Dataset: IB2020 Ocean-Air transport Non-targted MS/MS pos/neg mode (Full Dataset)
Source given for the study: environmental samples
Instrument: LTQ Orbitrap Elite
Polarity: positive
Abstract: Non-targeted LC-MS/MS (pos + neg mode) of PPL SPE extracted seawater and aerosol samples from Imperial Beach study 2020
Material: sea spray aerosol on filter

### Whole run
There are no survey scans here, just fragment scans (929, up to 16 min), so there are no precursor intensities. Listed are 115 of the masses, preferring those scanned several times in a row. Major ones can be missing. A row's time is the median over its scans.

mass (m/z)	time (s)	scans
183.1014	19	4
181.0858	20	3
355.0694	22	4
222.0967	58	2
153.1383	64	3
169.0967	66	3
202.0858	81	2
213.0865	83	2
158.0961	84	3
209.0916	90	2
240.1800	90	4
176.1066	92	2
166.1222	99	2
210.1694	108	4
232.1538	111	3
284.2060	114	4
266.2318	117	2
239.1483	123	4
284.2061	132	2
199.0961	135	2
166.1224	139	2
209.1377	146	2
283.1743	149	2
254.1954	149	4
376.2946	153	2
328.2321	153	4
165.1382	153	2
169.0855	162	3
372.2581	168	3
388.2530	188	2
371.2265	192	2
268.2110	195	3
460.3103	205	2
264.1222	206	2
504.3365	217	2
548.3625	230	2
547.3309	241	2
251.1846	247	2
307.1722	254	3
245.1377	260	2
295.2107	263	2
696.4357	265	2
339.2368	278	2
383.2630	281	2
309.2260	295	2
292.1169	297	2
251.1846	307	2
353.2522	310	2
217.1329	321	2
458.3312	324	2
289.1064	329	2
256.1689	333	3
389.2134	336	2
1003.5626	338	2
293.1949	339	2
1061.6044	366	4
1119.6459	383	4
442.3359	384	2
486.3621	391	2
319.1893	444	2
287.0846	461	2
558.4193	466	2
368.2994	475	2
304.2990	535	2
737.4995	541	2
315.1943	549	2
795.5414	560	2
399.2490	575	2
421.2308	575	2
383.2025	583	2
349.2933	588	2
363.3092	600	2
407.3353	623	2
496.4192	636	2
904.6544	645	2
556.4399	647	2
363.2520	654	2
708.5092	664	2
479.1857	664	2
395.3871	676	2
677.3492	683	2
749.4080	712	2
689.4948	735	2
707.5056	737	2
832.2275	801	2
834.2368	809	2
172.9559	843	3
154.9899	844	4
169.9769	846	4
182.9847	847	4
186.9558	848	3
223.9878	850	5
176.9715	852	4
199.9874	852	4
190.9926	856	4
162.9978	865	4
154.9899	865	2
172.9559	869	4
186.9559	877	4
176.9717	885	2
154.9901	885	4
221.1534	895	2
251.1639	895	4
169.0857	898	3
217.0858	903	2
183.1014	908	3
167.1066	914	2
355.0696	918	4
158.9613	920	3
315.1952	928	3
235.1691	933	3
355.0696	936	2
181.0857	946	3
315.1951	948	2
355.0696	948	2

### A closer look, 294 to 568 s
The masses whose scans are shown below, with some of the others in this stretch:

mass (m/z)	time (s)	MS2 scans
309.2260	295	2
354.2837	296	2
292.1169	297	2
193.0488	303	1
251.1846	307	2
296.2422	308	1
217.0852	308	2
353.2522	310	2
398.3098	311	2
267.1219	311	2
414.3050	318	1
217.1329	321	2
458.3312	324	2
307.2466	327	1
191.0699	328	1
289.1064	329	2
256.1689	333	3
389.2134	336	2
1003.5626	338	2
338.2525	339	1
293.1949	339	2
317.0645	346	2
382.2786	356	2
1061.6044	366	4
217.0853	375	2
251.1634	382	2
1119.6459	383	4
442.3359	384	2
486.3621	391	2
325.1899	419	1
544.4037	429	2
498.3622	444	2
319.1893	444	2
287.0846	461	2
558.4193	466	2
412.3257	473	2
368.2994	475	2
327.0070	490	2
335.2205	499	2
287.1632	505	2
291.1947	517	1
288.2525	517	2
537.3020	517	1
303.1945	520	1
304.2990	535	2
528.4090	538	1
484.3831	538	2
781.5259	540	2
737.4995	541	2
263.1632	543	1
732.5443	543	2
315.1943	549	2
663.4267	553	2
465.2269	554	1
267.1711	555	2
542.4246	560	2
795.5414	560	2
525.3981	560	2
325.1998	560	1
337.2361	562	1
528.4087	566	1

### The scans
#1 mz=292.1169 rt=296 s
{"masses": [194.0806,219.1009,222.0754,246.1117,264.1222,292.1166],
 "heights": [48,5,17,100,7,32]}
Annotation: Composition C15H18NO5+; not identified further. Confidence 1.00.
Peaks:
194.0806 = C10H12NO3+
219.1009 = C13H15O3+
222.0754 = C11H12NO4+
246.1117 = C14H16NO3+
264.1222 = C14H18NO4+
292.1166 = C15H18NO5+ (precursor)

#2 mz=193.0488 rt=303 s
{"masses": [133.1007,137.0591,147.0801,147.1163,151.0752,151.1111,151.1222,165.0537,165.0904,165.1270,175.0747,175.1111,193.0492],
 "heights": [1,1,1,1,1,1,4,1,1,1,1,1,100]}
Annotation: Best ion formula, uncertain: C10H9O4+. Possibly formed in the source.

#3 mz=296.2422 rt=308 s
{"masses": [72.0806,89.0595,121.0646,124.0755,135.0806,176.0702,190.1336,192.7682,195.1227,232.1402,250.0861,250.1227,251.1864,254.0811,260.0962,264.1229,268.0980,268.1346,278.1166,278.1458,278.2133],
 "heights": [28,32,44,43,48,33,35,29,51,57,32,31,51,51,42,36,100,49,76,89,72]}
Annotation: Composition C14H34NO5+; not identified further. A better scan would help confirm this.

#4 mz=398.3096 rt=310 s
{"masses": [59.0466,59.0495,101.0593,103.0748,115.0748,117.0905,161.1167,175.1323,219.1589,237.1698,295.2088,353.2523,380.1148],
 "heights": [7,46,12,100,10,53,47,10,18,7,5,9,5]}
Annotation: C19H44NO7+; most likely C19H40O7 as [M+NH4]+. No structure assigned. Confidence 0.83.
Peaks:
59.0495 = C3H7O+
101.0593 = C5H9O2+
103.0748 = C5H11O2+
115.0748 = C6H11O2+
117.0905 = C6H13O2+
161.1167 = C8H17O3+
175.1323 = C9H19O3+
353.2523 = C17H37O7+

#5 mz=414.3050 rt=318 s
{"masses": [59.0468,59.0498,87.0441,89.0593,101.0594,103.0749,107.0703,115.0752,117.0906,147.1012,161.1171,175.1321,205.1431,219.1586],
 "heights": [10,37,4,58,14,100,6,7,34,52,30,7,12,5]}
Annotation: C19H44NO8+; most likely C19H40O8 as [M+NH4]+. No structure assigned. Confidence 0.98. Likely class: Organooxygen compounds.
Peaks:
59.0498 = C3H7O+
87.0441 = C4H7O2+
89.0593 = C4H9O2+
101.0594 = C5H9O2+
103.0749 = C5H11O2+
107.0703 = C4H11O3+
115.0752 = C6H11O2+
117.0906 = C6H13O2+
147.1012 = C7H15O3+
161.1171 = C8H17O3+
175.1321 = C9H19O3+
205.1431 = C10H21O4+
219.1586 = C11H23O4+

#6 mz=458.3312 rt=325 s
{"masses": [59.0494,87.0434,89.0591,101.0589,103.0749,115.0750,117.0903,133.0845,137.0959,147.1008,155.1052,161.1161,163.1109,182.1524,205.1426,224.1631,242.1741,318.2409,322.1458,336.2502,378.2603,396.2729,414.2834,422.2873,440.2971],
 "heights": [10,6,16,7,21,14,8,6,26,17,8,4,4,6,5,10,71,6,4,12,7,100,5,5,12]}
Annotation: Best ion formula, uncertain: C21H48NO9+. Confidence 0.79. Likely class: Organooxygen compounds. A better scan would help confirm this.
Peaks:
59.0494 = C3H7O+
87.0434 = C4H7O2+
89.0591 = C4H9O2+
101.0589 = C5H9O2+
103.0749 = C5H11O2+
115.0750 = C6H11O2+
117.0903 = C6H13O2+
133.0845 = C6H13O3+
137.0959 = C9H13O+
147.1008 = C7H15O3+
155.1052 = C9H15O2+
161.1161 = C8H17O3+
163.1109 = C11H15O+
182.1524 = C11H20NO+
205.1426 = C10H21O4+
224.1631 = C13H22NO2+
242.1741 = C13H24NO3+

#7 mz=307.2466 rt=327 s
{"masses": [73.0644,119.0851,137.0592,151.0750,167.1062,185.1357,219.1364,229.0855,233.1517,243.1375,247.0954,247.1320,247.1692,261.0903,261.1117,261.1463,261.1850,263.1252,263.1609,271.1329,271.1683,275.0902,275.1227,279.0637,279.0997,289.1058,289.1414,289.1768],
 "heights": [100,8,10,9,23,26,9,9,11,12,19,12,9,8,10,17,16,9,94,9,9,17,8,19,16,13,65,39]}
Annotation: Small ions: 119.0851 C9H11+, 73.0644 C4H9O+. No formula scored well. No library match.

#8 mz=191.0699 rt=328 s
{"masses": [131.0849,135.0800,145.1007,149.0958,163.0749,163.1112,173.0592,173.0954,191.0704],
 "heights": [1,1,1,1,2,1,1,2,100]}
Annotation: Best ion formula, uncertain: C11H11O3+.

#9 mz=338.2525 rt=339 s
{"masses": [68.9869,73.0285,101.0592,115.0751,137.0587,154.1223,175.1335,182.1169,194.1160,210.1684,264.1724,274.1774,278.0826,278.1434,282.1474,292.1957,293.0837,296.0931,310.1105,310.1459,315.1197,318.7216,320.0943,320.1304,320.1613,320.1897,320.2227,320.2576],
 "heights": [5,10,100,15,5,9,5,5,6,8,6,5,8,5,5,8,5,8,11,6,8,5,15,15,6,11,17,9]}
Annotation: Best ion formula, uncertain: C16H36NO6+. Another ion of the same compound would help confirm this. Confidence 0.72.
Peaks:
73.0285 = C3H5O2+
101.0592 = C5H9O2+
115.0751 = C6H11O2+
137.0587 = C8H9O2+
154.1223 = C9H16NO+
182.1169 = C10H16NO2+

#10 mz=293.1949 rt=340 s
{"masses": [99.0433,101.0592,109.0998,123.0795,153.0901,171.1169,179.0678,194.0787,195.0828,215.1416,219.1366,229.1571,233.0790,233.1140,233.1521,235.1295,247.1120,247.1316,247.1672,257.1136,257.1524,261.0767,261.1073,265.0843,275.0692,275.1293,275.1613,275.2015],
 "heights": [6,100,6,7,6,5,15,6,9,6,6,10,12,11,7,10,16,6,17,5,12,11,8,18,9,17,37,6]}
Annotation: Best ion formula, uncertain: C14H29O6+.

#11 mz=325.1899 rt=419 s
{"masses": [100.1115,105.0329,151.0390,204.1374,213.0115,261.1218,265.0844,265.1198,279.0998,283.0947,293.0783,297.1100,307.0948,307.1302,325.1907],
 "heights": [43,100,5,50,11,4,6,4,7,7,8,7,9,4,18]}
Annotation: Composition C20H25N2O2+; not identified further. Confidence 0.99.
Peaks:
100.1115 = C6H14N+
105.0329 = C7H5O+
204.1374 = C13H18NO+
325.1907 = C20H25N2O2+ (precursor)

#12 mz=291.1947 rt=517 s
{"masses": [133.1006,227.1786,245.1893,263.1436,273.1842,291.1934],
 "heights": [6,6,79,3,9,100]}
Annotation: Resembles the [M+H]+ spectrum of Steviol (C=C1CC23CCC4C(C)(C(=O)O)CCCC4(C)C2CCC1(O)C3, m/z 319.2268); the precursor differs by -C2H4. (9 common, 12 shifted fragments) That gives C18H26O3 ([M+H]+). The link is tentative.
Peaks:
133.1006 = C10H13+
227.1786 = C17H23+
245.1893 = C17H25O+
273.1842 = C18H25O2+
291.1934 = C18H27O3+ (precursor)

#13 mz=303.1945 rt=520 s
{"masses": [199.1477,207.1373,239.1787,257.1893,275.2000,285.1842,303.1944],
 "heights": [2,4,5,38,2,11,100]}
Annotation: Composition C19H27O3+; not identified further. Confidence 1.00.
Peaks:
199.1477 = C15H19+
207.1373 = C13H19O2+
239.1787 = C18H23+
257.1893 = C18H25O+
275.2000 = C18H27O2+
285.1842 = C19H25O2+
303.1944 = C19H27O3+ (precursor)

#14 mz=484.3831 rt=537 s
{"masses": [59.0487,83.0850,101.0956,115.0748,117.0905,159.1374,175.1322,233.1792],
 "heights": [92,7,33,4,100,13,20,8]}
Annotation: C24H54NO8+; most likely C24H50O8 as [M+NH4]+. No structure assigned. Confidence 0.96.
Candidates for C24H50O8 [M+NH4]+, with the chance of each:
CCCOC(C)COC(C)COC(C)COC(C)COC(C)COC(C)COC(C)CO, p=0.33
CC(O)COC(C)COC(C)COC(C)COC(C)COC(C)COC(C)COC(C)C (in silico), p=0.13
not listed, p=0.54
Peaks:
59.0487 = C3H7O+
83.0850 = C6H11+
101.0956 = C6H13O+
115.0748 = C6H11O2+
117.0905 = C6H13O2+
159.1374 = C9H19O2+
175.1322 = C9H19O3+

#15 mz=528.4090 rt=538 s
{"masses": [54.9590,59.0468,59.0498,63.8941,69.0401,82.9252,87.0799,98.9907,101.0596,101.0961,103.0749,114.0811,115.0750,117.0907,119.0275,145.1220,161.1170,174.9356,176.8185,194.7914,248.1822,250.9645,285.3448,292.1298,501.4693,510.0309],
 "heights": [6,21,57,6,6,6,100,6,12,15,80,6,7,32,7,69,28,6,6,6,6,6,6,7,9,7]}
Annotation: C26H58NO9+; most likely C26H54O9 as [M+NH4]+. No structure assigned. Confidence 0.91.
Candidates for C26H54O9 [M+NH4]+, with the chance of each:
CCOC(C)COC(C)COC(C)COC(C)COC(C)COC(C)COC(C)COC(C)CO, p=0.24
CCOCC(C)OCC(C)OCC(C)OCC(C)OCC(C)OCC(C)OCC(C)OCC(C)O, p=0.14
not listed, p=0.62
Peaks:
59.0498 = C3H7O+
87.0799 = C5H11O+
101.0596 = C5H9O2+
101.0961 = C6H13O+
103.0749 = C5H11O2+
115.0750 = C6H11O2+
117.0907 = C6H13O2+
145.1220 = C8H17O2+
161.1170 = C8H17O3+

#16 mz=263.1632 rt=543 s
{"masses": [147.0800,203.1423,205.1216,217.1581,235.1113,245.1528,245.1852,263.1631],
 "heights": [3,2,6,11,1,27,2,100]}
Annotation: Composition C16H23O3+; not identified further. Confidence 1.00.
Peaks:
147.0800 = C10H11O+
203.1423 = C14H19O+
205.1216 = C13H17O2+
217.1581 = C15H21O+
245.1528 = C16H21O2+
263.1631 = C16H23O3+ (precursor)

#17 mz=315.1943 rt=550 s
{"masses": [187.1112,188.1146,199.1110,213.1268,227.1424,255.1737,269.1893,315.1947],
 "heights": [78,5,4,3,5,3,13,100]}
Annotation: [M+H]+ of 1,4a-dimethyl-9-oxo-7-propan-2-yl-3,4,10,10a-tetrahydro-2H-phenanthrene-1-carboxylic acid (C20H26O3); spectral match. CC(C)c1ccc2c(c1)C(=O)CC1C(C)(C(=O)O)CCCC21C.
Peaks:
187.1112 = C13H15O+
199.1110 = C14H15O+
213.1268 = C15H17O+
227.1424 = C16H19O+
269.1893 = C19H25O+
315.1947 = C20H27O3+ (precursor)

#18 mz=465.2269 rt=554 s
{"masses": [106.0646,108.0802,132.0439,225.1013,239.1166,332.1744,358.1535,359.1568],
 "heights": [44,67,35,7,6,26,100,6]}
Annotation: C29H29N4O2+; most likely C29H28N4O2 as [M+H]+. No structure assigned. Confidence 0.98.
Peaks:
106.0646 = C7H8N+
108.0802 = C7H10N+
132.0439 = C8H6NO+
225.1013 = C14H13N2O+
239.1166 = C15H15N2O+
332.1744 = C21H22N3O+
358.1535 = C22H20N3O2+

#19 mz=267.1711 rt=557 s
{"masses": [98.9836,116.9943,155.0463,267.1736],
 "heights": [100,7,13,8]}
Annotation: [M+H]+ of C12H27O4P: Tributyl phosphate, CCCCOP(=O)(OCCCC)OCCCC. Confidence 0.90. Likely class: Organic phosphoric acids and derivatives.
Candidates for C12H27O4P [M+H]+, with the chance of each:
Tributyl phosphate, CCCCOP(=O)(OCCCC)OCCCC, p=0.90
not listed, p=0.10
Peaks:
98.9836 = H4O4P+
155.0463 = C4H12O4P+
267.1736 = C12H28O4P+ (precursor)

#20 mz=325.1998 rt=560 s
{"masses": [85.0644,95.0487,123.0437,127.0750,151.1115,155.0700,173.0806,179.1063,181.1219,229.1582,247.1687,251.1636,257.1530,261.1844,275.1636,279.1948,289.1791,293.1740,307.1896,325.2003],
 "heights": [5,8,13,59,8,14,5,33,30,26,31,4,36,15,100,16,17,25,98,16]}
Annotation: Composition C18H29O5+; not identified further. Confidence 1.00.
Peaks:
85.0644 = C5H9O+
95.0487 = C6H7O+
123.0437 = C7H7O2+
127.0750 = C7H11O2+
151.1115 = C10H15O+
155.0700 = C8H11O3+
173.0806 = C8H13O4+
179.1063 = C11H15O2+
181.1219 = C11H17O2+
229.1582 = C16H21O+
247.1687 = C16H23O2+
251.1636 = C15H23O3+
257.1530 = C17H21O2+
261.1844 = C17H25O2+
275.1636 = C17H23O3+
279.1948 = C17H27O3+
289.1791 = C18H25O3+
293.1740 = C17H25O4+
307.1896 = C18H27O4+
325.2003 = C18H29O5+ (precursor)

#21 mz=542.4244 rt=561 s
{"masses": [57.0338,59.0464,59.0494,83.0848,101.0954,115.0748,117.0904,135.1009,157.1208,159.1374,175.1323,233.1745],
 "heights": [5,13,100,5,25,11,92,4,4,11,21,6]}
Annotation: C27H60NO9+; most likely C27H56O9 as [M+NH4]+. No structure assigned. Confidence 0.95.
Candidates for C27H56O9 [M+NH4]+, with the chance of each:
CCCOC(C)COC(C)COC(C)COC(C)COC(C)COC(C)COC(C)COC(C)CO, p=0.22
CC(O)COC(C)COC(C)COC(C)COC(C)COC(C)COC(C)COC(C)COC(C)C (in silico), p=0.16
not listed, p=0.62
Peaks:
57.0338 = C3H5O+
59.0494 = C3H7O+
83.0848 = C6H11+
101.0954 = C6H13O+
115.0748 = C6H11O2+
117.0904 = C6H13O2+
135.1009 = C6H15O3+
157.1208 = C9H17O2+
159.1374 = C9H19O2+
175.1323 = C9H19O3+
233.1745 = C12H25O4+

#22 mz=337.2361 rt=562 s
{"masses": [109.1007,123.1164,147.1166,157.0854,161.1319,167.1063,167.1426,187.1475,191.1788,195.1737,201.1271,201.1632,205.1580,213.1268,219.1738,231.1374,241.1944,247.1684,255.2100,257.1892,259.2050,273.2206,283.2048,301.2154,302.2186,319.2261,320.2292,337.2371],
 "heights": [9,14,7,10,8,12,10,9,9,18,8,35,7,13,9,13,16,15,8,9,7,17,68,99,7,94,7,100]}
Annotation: Composition C20H33O4+; not identified further. Confidence 1.00.
Peaks:
109.1007 = C8H13+
123.1164 = C9H15+
147.1166 = C11H15+
157.0854 = C8H13O3+
161.1319 = C12H17+
167.1063 = C10H15O2+
167.1426 = C11H19O+
187.1475 = C14H19+
191.1788 = C14H23+
195.1737 = C13H23O+
201.1632 = C15H21+
205.1580 = C14H21O+
219.1738 = C15H23O+
241.1944 = C18H25+
247.1684 = C16H23O2+
255.2100 = C19H27+
257.1892 = C18H25O+
259.2050 = C18H27O+
273.2206 = C19H29O+
283.2048 = C20H27O+
301.2154 = C20H29O2+
319.2261 = C20H31O3+
337.2371 = C20H33O4+ (precursor)

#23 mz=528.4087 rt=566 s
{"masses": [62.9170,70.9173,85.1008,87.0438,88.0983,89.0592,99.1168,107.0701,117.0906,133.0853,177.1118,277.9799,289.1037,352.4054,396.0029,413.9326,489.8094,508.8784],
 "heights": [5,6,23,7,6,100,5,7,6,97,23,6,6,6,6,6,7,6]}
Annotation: C26H58NO9+; most likely C26H54O9 as [M+NH4]+. No structure assigned. Confidence 0.94.
Candidates for C26H54O9 [M+NH4]+, with the chance of each:
CCCCCCCCCCOCCOCCOCCOCCOCCOCCOCCOCCO, p=0.47
CC(C)CCCCCCCOCCOCCOCCOCCOCCOCCOCCOCCO, p=0.08
CCCCCC(CCC)COCCOCCOCCOCCOCCOCCOCCOCCO, p=0.04
not listed, p=0.41
Peaks:
85.1008 = C6H13+
87.0438 = C4H7O2+
89.0592 = C4H9O2+
99.1168 = C7H15+
107.0701 = C4H11O3+
117.0906 = C6H13O2+
133.0853 = C6H13O3+
177.1118 = C8H17O4+

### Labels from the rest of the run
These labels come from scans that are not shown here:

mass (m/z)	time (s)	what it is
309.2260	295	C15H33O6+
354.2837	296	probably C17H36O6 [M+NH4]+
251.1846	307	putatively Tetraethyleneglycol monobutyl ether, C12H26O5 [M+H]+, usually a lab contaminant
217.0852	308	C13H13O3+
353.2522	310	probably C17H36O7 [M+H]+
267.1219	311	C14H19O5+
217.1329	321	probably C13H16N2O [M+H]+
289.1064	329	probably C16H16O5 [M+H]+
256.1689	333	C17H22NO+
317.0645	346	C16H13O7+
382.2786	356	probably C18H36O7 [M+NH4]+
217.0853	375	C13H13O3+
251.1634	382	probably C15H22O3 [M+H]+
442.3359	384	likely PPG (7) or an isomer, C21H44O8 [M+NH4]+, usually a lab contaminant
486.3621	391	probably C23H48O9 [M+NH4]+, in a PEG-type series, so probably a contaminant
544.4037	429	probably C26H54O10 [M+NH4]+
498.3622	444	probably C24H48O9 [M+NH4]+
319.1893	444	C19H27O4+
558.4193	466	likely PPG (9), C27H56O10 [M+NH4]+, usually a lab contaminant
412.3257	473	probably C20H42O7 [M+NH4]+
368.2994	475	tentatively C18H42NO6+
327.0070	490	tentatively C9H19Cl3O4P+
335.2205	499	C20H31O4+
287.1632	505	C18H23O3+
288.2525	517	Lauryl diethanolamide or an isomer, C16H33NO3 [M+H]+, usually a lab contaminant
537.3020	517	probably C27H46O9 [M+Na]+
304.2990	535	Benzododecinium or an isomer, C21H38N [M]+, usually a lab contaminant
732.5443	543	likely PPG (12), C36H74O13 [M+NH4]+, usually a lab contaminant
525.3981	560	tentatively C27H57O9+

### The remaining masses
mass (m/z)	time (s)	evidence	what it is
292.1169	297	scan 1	C15H18NO5+
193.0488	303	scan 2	tentatively C10H9O4+
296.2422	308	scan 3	probably C14H34NO5+
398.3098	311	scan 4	probably C19H40O7 [M+NH4]+
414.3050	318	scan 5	probably C19H40O8 [M+NH4]+
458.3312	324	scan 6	tentatively C21H48NO9+
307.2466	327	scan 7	unlabelled
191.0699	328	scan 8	tentatively C11H11O3+
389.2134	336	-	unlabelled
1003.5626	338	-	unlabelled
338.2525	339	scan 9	tentatively C16H36NO6+
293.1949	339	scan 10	tentatively C14H29O6+
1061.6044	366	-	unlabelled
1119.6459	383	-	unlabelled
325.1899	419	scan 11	C20H25N2O2+
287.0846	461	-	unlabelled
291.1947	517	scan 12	probably C18H26O3 [M+H]+
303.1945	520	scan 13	C19H27O3+
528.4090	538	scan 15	probably C26H54O9 [M+NH4]+
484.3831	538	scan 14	probably C24H50O8 [M+NH4]+
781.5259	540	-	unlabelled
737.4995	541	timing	probably [M+Na]+ of the molecule that gives 732.5443 (likely PPG (12)), usually a lab contaminant
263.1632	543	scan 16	C16H23O3+
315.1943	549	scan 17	putatively 1,4a-dimethyl-9-oxo-7-propan-2-yl-3,4,10,10a-tetrahydro-2H-phenanthrene-1-carboxylic acid, C20H26O3 [M+H]+
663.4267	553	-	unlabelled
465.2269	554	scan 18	probably C29H28N4O2 [M+H]+
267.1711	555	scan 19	Tributyl phosphate, C12H27O4P [M+H]+, usually a lab contaminant
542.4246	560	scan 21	probably C27H56O9 [M+NH4]+
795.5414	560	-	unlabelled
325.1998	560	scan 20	C18H29O5+
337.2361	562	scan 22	C20H33O4+
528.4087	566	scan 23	probably C26H54O9 [M+NH4]+

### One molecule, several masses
- At 543 s, 2 masses probably come from one molecule, likely PPG (12) (C36H74O13), usually a lab contaminant: 732.5443 [M+NH4]+ and 737.4995 [M+Na]+.